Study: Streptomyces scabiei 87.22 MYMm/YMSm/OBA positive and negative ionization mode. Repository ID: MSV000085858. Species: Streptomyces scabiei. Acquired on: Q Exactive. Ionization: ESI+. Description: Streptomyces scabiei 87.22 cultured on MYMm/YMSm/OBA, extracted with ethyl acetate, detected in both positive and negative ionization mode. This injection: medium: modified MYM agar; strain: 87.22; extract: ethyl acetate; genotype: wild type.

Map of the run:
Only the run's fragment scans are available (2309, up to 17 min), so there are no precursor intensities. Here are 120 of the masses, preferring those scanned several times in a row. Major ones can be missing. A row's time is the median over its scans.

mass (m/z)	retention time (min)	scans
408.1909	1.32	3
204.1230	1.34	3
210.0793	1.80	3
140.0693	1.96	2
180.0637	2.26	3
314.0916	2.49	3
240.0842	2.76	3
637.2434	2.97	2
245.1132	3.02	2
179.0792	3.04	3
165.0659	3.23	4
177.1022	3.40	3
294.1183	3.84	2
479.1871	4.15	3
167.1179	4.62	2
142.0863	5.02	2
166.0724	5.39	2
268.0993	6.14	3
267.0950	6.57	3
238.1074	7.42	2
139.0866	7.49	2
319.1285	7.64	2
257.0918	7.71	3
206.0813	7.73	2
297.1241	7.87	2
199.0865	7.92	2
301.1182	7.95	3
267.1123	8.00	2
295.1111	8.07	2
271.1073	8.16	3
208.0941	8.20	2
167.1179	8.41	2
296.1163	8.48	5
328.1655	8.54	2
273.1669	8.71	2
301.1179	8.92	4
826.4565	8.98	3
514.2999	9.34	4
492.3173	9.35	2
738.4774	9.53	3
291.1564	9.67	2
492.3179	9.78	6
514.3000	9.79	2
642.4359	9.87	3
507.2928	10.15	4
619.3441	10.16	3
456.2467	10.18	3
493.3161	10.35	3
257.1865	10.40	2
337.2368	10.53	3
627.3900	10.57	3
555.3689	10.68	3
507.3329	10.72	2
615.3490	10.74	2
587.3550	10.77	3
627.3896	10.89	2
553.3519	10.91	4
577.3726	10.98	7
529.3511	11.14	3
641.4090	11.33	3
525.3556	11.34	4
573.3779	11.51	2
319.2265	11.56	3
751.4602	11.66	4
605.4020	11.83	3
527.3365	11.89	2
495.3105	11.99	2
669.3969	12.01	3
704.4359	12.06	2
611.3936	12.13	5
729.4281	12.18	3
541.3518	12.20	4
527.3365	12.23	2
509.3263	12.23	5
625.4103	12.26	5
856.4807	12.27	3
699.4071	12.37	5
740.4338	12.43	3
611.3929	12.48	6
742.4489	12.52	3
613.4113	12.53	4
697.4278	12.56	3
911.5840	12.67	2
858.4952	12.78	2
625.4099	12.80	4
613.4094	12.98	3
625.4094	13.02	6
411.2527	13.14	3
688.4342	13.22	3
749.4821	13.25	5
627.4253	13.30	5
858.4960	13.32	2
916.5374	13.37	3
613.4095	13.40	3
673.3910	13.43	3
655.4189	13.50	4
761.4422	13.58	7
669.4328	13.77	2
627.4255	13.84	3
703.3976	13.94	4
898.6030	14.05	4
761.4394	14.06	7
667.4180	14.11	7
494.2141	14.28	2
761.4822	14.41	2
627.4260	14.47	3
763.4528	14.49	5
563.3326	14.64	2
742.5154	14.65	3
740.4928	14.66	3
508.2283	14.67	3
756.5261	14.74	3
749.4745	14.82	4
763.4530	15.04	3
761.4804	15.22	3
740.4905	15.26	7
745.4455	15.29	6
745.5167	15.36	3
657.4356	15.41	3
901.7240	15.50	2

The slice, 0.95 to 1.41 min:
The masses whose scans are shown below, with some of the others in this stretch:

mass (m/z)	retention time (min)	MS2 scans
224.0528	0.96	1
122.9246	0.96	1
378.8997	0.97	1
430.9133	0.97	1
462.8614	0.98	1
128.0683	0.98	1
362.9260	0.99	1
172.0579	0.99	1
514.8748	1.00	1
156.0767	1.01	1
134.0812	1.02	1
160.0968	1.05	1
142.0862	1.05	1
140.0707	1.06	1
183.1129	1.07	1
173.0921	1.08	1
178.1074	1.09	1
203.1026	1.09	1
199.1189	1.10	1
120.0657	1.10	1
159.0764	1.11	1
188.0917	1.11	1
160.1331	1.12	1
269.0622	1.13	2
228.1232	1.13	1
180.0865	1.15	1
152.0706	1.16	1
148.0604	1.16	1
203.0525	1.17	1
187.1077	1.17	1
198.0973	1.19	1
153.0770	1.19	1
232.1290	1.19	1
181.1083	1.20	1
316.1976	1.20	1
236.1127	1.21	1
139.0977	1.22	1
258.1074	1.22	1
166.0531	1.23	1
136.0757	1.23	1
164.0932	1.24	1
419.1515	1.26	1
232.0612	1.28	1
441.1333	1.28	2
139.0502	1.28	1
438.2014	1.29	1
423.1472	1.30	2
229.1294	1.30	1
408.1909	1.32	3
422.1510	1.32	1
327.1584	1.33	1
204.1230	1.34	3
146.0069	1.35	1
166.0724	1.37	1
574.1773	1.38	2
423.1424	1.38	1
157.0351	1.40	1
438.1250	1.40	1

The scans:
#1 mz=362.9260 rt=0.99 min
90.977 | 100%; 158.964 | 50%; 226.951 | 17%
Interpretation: Likely salt cluster ion. Confidence 0.80.

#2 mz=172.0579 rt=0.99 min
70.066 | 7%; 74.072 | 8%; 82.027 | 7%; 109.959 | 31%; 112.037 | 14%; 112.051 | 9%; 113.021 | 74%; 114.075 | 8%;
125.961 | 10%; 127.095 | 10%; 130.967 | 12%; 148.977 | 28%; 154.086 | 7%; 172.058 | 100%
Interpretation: Ion C5H11NNaO4+, likely [M+Na]+ of C5H11NO4; structure open.

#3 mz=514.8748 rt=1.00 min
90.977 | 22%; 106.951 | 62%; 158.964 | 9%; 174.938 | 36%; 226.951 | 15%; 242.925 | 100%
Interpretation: Likely inorganic or metal-containing ion. Confidence 0.80.

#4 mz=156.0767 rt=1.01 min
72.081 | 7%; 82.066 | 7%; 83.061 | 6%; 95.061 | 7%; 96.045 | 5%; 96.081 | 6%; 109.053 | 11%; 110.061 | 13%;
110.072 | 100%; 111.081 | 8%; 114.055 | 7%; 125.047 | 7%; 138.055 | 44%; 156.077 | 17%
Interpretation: Tentatively histidine, NC(Cc1c[nH]cn1)C(=O)O or a related isomer (C6H9N3O2, [M+H]+). Confidence 0.63.
Peak assignments: 156.077 C6H10N3O2+ precursor; 114.055 C5H8NO2+ (CH2N2 lost); 110.072 C5H8N3+ (CH2O2 lost); 96.045 C5H6NO+ (CH4N2O lost); 95.061 C5H7N2+ (CH3NO2 lost); 83.061 C4H7N2+ (C2H3NO2 lost); 82.066 C5H8N+ (CH2N2O2 lost); 72.081 C4H10N+ (C2N2O2 lost)
Chance of each structure for C6H9N3O2 [M+H]+: histidine, NC(Cc1c[nH]cn1)C(=O)O (31%); not listed (69%)

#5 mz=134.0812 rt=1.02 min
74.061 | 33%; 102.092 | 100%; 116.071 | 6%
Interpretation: Ion C5H12NO3+, likely [M+H]+ of C5H11NO3; structure open.

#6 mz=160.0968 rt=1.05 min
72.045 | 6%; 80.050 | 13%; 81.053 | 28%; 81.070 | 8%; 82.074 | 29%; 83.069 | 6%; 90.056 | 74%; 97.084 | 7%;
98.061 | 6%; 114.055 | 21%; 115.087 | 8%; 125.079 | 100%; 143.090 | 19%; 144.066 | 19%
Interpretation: Ion C7H14NO3+, likely [M+H]+ of C7H13NO3; structure open.

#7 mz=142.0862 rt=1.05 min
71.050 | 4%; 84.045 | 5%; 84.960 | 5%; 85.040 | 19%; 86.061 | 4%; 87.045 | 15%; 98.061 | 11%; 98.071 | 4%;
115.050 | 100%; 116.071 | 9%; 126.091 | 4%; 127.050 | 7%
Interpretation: Tentative composition C7H12NO2+. Some main peaks are unassigned, so the spectrum may be mixed.

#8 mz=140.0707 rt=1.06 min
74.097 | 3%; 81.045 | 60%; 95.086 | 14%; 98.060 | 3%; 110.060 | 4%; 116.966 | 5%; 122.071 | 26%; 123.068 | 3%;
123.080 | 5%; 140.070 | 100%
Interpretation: Tentative composition C7H10NO2+.

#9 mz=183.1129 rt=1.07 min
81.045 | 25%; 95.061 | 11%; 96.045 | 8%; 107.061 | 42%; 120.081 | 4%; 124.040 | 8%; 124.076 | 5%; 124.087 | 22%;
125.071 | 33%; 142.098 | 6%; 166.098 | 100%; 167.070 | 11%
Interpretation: Tentative composition C9H15N2O2+.

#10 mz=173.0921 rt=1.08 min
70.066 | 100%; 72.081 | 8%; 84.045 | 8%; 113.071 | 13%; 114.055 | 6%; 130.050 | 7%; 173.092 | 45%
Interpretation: Ion C7H13N2O3+, likely [M+H]+ of C7H12N2O3; structure open. Confidence 0.73.
Peak assignments: 173.092 C7H13N2O3+ precursor; 130.050 C5H8NO3+ (C2H5N lost); 114.055 C5H8NO2+ (C2H5NO lost); 113.071 C5H9N2O+ (C2H4O2 lost); 84.045 C4H6NO+ (C3H7NO2 lost); 72.081 C4H10N+ (C3H3NO3 lost); 70.066 C4H8N+ (C3H5NO3 lost)

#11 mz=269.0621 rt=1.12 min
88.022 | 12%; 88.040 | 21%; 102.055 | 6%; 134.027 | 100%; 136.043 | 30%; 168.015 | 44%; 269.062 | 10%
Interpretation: [M+H]+ of C8H16N2O4S2; best candidate, uncertain: CNC(CSSCC(NC)C(=O)O)C(=O)O. Confidence 0.64. Class: Carboxylic acids and derivatives.
Peak assignments: 269.062 C8H17N2O4S2+ precursor; 168.015 C4H10NO2S2+ (C4H7NO2 lost); 136.043 C4H10NO2S+ (C4H7NO2S lost); 134.027 C4H8NO2S+ (C4H9NO2S lost); 102.055 C4H8NO2+ (C4H9NO2S2 lost); 88.040 C3H6NO2+ (C5H11NO2S2 lost); 88.022 C3H6NS+ (C5H11NO4S lost)
Chance of each structure for C8H16N2O4S2 [M+H]+: CNC(CSSCC(NC)C(=O)O)C(=O)O (64%); not listed (36%)

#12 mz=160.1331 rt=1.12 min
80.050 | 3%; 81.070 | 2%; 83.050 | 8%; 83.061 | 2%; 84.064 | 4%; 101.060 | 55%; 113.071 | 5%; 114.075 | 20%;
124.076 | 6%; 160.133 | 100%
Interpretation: Tentative composition C8H18NO2+. Confidence 0.89.
Peak assignments: 160.133 C8H18NO2+ precursor; 101.060 C5H9O2+ (C3H9N lost); 83.050 C5H7O+; 81.070 C6H9+; 80.050 C5H6N+

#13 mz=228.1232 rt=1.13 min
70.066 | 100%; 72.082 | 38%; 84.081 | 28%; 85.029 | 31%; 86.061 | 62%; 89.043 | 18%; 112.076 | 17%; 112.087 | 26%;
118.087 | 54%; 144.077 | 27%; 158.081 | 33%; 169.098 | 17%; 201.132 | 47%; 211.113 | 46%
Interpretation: Tentative composition C11H18NO4+. This spectrum alone may not be enough to confirm it. Confidence 0.61.
Peak assignments: 158.081 C7H12NO3+ (C4H6O lost); 118.087 C5H12NO2+ (C6H6O2 lost); 112.076 C6H10NO+ (C5H8O3 lost); 86.061 C4H8NO+ (C7H10O3 lost); 85.029 C4H5O2+ (C7H13NO2 lost); 84.081 C5H10N+ (C6H8O4 lost); 72.082 C4H10N+ (C7H8O4 lost); 70.066 C4H8N+ (C7H10O4 lost)

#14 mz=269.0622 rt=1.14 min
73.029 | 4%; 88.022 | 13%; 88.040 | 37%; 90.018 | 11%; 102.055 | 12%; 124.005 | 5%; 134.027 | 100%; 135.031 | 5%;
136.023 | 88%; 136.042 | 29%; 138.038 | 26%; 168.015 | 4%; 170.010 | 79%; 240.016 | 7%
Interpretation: [M+H]+ of C8H16N2O4S2; best candidate, uncertain: CNC(CSSCC(NC)C(=O)O)C(=O)O. Confidence 0.57. Class: Carboxylic acids and derivatives. A better scan would help confirm this.
Peak assignments: 170.010 C7H8NS2+; 168.015 C4H10NO2S2+ (C4H7NO2 lost); 138.038 C7H8NS+; 136.042 C4H10NO2S+ (C4H7NO2S lost); 134.027 C4H8NO2S+ (C4H9NO2S lost); 102.055 C4H8NO2+ (C4H9NO2S2 lost); 90.018 C2H4NO3+ (C6H13NOS2 lost); 88.040 C3H6NO2+ (C5H11NO2S2 lost); 88.022 C3H6NS+ (C5H11NO4S lost); 73.029 C3H5O2+ (C5H12N2O2S2 lost)
Chance of each structure for C8H16N2O4S2 [M+H]+: CNC(CSSCC(NC)C(=O)O)C(=O)O (57%); not listed (43%)

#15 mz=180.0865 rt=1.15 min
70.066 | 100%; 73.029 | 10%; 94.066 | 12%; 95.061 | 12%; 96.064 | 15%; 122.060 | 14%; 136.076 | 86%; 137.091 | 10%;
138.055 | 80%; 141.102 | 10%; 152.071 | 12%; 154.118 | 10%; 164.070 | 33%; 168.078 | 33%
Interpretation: Tentative composition C6H14NO5+. Some main peaks are unassigned, so the spectrum may be mixed.

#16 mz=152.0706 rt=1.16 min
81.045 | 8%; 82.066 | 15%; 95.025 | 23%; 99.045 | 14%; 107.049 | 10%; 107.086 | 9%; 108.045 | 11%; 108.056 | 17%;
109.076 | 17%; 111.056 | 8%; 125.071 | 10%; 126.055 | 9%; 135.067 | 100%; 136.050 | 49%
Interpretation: Ion C8H10NO2+, likely [M+H]+ of C8H9NO2; structure open.

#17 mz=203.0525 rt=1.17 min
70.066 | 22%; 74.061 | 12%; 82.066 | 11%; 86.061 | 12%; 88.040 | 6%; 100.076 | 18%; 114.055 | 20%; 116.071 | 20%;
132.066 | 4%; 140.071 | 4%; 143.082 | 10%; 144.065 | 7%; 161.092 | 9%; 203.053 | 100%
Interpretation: Formula: undetermined. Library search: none.

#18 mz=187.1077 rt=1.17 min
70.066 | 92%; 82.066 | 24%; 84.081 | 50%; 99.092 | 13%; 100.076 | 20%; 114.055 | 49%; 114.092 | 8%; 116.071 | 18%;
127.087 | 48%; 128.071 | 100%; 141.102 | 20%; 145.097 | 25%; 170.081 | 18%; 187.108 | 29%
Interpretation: Composition C8H15N2O3+; not identified further. Confidence 0.99. Class: Carboxylic acids and derivatives.
Peak assignments: 187.108 C8H15N2O3+ precursor; 170.081 C8H12NO3+ (NH3 lost); 145.097 C6H13N2O2+ (C2H2O lost); 141.102 C7H13N2O+ (CH2O2 lost); 128.071 C6H10NO2+ (C2H5NO lost); 127.087 C6H11N2O+ (C2H4O2 lost); 116.071 C5H10NO2+ (C3H5NO lost); 114.092 C6H12NO+ (C2H3NO2 lost); 114.055 C5H8NO2+ (C3H7NO lost); 100.076 C5H10NO+ (C3H5NO2 lost); 99.092 C5H11N2+ (C3H4O3 lost); 84.081 C5H10N+ (C3H5NO3 lost); 82.066 C5H8N+ (C3H7NO3 lost); 70.066 C4H8N+ (C4H7NO3 lost)

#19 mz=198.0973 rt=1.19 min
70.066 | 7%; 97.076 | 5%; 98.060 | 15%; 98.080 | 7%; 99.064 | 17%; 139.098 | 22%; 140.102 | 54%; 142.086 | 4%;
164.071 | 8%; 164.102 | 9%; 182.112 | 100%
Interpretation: Tentative composition C6H16NO6+. This ion alone may not settle the call. Some main peaks are unassigned, so the spectrum may be mixed.

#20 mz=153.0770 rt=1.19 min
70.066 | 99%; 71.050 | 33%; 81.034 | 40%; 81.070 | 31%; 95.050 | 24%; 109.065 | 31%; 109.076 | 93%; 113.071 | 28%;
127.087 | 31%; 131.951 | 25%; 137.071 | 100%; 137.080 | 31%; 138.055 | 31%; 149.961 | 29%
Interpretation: Tentative composition C6H9N4O+. Some main peaks are unassigned, so the spectrum may be mixed.

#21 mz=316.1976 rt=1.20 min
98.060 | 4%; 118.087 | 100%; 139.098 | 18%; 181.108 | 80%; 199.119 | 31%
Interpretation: Formula candidates: C13H26N5O4+, score 0.54. If right, neutral C13H25N5O4, [M+H]+. If C13H26N5O4+: fragment formulas: 199.119 C8H15N4O2+, 181.108 C8H13N4O+, 139.098 C6H11N4+, 118.087 C5H12NO2+, 98.060 C5H8NO+. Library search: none.

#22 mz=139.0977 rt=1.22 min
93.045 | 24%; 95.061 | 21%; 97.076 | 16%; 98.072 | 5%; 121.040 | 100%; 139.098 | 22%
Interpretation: Ion C6H11N4+, likely [M+H]+ of C6H10N4; structure open.

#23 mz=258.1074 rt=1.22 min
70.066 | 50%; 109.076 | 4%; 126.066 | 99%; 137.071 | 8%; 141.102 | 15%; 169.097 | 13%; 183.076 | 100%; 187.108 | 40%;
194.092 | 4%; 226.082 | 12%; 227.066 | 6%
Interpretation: Neutral losses: CH4O to 226.082, C2H5NO2 to 183.076, C5H8O4 to 126.066. Low-mass fragments fit 169.097 C8H13N2O2+, 141.102 C7H13N2O+, 137.071 C7H9N2O+, 126.066 C5H8N3O+. Formula: undetermined. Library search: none.

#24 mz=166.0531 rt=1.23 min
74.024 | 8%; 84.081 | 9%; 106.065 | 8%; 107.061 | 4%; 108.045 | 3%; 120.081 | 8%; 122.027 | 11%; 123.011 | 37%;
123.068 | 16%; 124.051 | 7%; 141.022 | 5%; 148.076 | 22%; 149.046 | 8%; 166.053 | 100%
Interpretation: Tentative composition C5H12NO3S+.

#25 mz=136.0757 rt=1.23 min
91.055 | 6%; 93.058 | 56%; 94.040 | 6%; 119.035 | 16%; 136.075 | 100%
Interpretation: Composition C8H10NO+; not identified further. Confidence 1.00.
Peak assignments: 136.075 C8H10NO+ precursor; 93.058 C6H7N+•; 91.055 C7H7+ (CH3NO lost)

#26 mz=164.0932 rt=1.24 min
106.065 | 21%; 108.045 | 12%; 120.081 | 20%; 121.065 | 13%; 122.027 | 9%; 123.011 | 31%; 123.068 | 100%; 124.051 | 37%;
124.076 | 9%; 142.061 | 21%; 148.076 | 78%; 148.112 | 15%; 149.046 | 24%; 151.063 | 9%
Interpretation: Low-mass fragments fit 148.076 C9H10NO+, 124.076 C7H10NO+, 121.065 C8H9O+, 120.081 C8H10N+, 108.045 C6H6NO+, 106.065 C7H8N+. Formula: undetermined. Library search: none.

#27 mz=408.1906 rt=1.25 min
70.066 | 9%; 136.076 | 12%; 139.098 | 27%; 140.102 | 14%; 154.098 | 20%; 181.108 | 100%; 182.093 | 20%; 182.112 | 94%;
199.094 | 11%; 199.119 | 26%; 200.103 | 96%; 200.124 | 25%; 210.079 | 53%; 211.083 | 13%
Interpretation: Low-mass fragments fit 154.098 C7H12N3O+, 139.098 C6H11N4+, 136.076 C8H10NO+. Formula: undetermined. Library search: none.

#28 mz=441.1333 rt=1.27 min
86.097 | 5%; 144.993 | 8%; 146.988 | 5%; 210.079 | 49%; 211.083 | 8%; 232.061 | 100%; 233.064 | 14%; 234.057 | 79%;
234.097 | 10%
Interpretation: Tentative composition C14H30N2NaO8S2+. Confidence 0.86. Class: Oxazinanes.
Peak assignments: 234.097 C9H16NO6+; 210.079 C7H16NO4S+; 144.993 C3H6NaO3S+; 86.097 C5H12N+

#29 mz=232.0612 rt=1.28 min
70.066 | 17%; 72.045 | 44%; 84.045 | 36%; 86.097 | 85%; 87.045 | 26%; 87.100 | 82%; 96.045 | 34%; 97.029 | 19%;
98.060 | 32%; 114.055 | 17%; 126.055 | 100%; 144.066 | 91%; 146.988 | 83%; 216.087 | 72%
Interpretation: Low-mass fragments fit 126.055 C6H8NO2+, 97.029 C5H5O2+, 96.045 C5H6NO+, 84.045 C4H6NO+. Formula: undetermined. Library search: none.

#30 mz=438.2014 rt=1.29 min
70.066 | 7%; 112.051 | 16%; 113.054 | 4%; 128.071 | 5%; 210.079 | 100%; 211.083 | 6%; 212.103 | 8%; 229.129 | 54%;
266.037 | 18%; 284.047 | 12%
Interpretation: Low-mass fragments fit 128.071 C6H10NO2+, 112.051 C4H6N3O+. Formula candidates: C16H32N5O7S+, score 0.09. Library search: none.

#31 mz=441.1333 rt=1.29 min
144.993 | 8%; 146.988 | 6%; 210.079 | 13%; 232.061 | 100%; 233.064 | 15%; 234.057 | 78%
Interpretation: Tentative composition C14H30N2NaO8S2+. Confidence 0.86. Class: Oxazinanes.
Peak assignments: 210.079 C7H16NO4S+; 144.993 C3H6NaO3S+

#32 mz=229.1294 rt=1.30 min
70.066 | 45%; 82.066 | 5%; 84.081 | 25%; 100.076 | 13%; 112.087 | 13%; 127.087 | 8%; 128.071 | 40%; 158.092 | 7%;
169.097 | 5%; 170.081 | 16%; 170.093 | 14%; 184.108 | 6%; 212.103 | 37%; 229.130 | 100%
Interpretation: Ion C9H17N4O3+, likely [M+H]+ of C9H16N4O3; structure open. Confidence 0.77. Class: Carboxylic acids and derivatives.
Peak assignments: 229.130 C9H17N4O3+ precursor; 212.103 C9H14N3O3+ (NH3 lost); 184.108 C8H14N3O2+ (CH3NO lost); 170.093 C7H12N3O2+ (C2H5NO lost); 170.081 C8H12NO3+ (CH5N3 lost); 169.097 C8H13N2O2+ (CH4N2O lost); 158.092 C6H12N3O2+ (C3H5NO lost); 128.071 C6H10NO2+ (C3H7N3O lost); 127.087 C6H11N2O+ (C3H6N2O2 lost); 112.087 C5H10N3+ (C4H7NO3 lost); 100.076 C5H10NO+ (C4H7N3O2 lost); 84.081 C5H10N+ (C4H7N3O3 lost); 82.066 C5H8N+ (C4H9N3O3 lost); 70.066 C4H8N+ (C5H9N3O3 lost)

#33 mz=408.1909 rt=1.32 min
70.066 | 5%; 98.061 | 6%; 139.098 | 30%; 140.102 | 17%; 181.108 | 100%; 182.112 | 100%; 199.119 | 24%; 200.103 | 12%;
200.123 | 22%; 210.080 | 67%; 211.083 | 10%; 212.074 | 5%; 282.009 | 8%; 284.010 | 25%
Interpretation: Low-mass fragments fit 139.098 C6H11N4+. Formula candidates: C15H30N5O6S+, score 0.14. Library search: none.

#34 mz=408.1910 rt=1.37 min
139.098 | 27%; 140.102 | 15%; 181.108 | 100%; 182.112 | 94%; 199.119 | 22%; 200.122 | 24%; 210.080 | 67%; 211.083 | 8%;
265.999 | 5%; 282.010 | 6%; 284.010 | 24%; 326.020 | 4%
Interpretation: Low-mass fragments fit 139.098 C6H11N4+. Formula candidates: C15H30N5O6S+, score 0.17. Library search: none.

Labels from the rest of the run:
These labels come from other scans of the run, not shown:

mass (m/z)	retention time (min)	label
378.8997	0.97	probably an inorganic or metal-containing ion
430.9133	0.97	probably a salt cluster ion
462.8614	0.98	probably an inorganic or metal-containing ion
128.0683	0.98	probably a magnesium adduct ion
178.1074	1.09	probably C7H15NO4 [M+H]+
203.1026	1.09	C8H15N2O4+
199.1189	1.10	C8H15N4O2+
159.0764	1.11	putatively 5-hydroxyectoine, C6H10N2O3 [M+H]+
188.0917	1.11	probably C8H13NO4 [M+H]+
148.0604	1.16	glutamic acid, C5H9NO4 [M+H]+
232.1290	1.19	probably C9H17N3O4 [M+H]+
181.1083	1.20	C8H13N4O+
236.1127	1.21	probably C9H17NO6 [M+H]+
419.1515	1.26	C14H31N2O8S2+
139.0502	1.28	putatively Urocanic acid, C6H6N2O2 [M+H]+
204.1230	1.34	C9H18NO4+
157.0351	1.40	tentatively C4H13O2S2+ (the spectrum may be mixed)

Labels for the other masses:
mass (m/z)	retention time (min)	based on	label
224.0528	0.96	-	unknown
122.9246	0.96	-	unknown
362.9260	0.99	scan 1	probably a salt cluster ion
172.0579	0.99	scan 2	probably C5H11NO4 [M+Na]+
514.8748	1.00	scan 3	probably an inorganic or metal-containing ion
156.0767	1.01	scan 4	tentatively histidine or an isomer, C6H9N3O2 [M+H]+
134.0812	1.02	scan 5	probably C5H11NO3 [M+H]+
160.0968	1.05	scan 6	probably C7H13NO3 [M+H]+
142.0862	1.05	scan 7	tentatively C7H12NO2+ (the spectrum may be mixed)
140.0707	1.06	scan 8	tentatively C7H10NO2+
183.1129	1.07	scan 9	tentatively C9H15N2O2+
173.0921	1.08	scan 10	probably C7H12N2O3 [M+H]+
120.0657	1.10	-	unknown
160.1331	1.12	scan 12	tentatively C8H18NO2+
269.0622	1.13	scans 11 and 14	tentatively CNC(CSSCC(NC)C(=O)O)C(=O)O, C8H16N2O4S2 [M+H]+
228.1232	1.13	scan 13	tentatively C11H18NO4+
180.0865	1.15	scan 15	tentatively C6H14NO5+ (the spectrum may be mixed)
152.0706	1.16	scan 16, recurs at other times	probably C8H9NO2 [M+H]+ (perhaps background, or a peak's tail)
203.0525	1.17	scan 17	unknown
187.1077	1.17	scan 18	C8H15N2O3+
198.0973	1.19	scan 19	tentatively C6H16NO6+ (the spectrum may be mixed)
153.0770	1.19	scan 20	tentatively C6H9N4O+ (the spectrum may be mixed)
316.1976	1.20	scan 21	unknown
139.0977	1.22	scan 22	probably C6H10N4 [M+H]+
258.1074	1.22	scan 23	unknown
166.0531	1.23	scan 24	tentatively C5H12NO3S+
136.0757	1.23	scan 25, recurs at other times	C8H10NO+ (perhaps background, or a peak's tail)
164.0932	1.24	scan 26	unknown
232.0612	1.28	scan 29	unknown
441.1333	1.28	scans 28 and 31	tentatively C14H30N2NaO8S2+
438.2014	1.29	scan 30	unknown
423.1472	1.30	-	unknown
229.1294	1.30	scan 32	probably C9H16N4O3 [M+H]+
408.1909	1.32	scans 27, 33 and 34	unknown
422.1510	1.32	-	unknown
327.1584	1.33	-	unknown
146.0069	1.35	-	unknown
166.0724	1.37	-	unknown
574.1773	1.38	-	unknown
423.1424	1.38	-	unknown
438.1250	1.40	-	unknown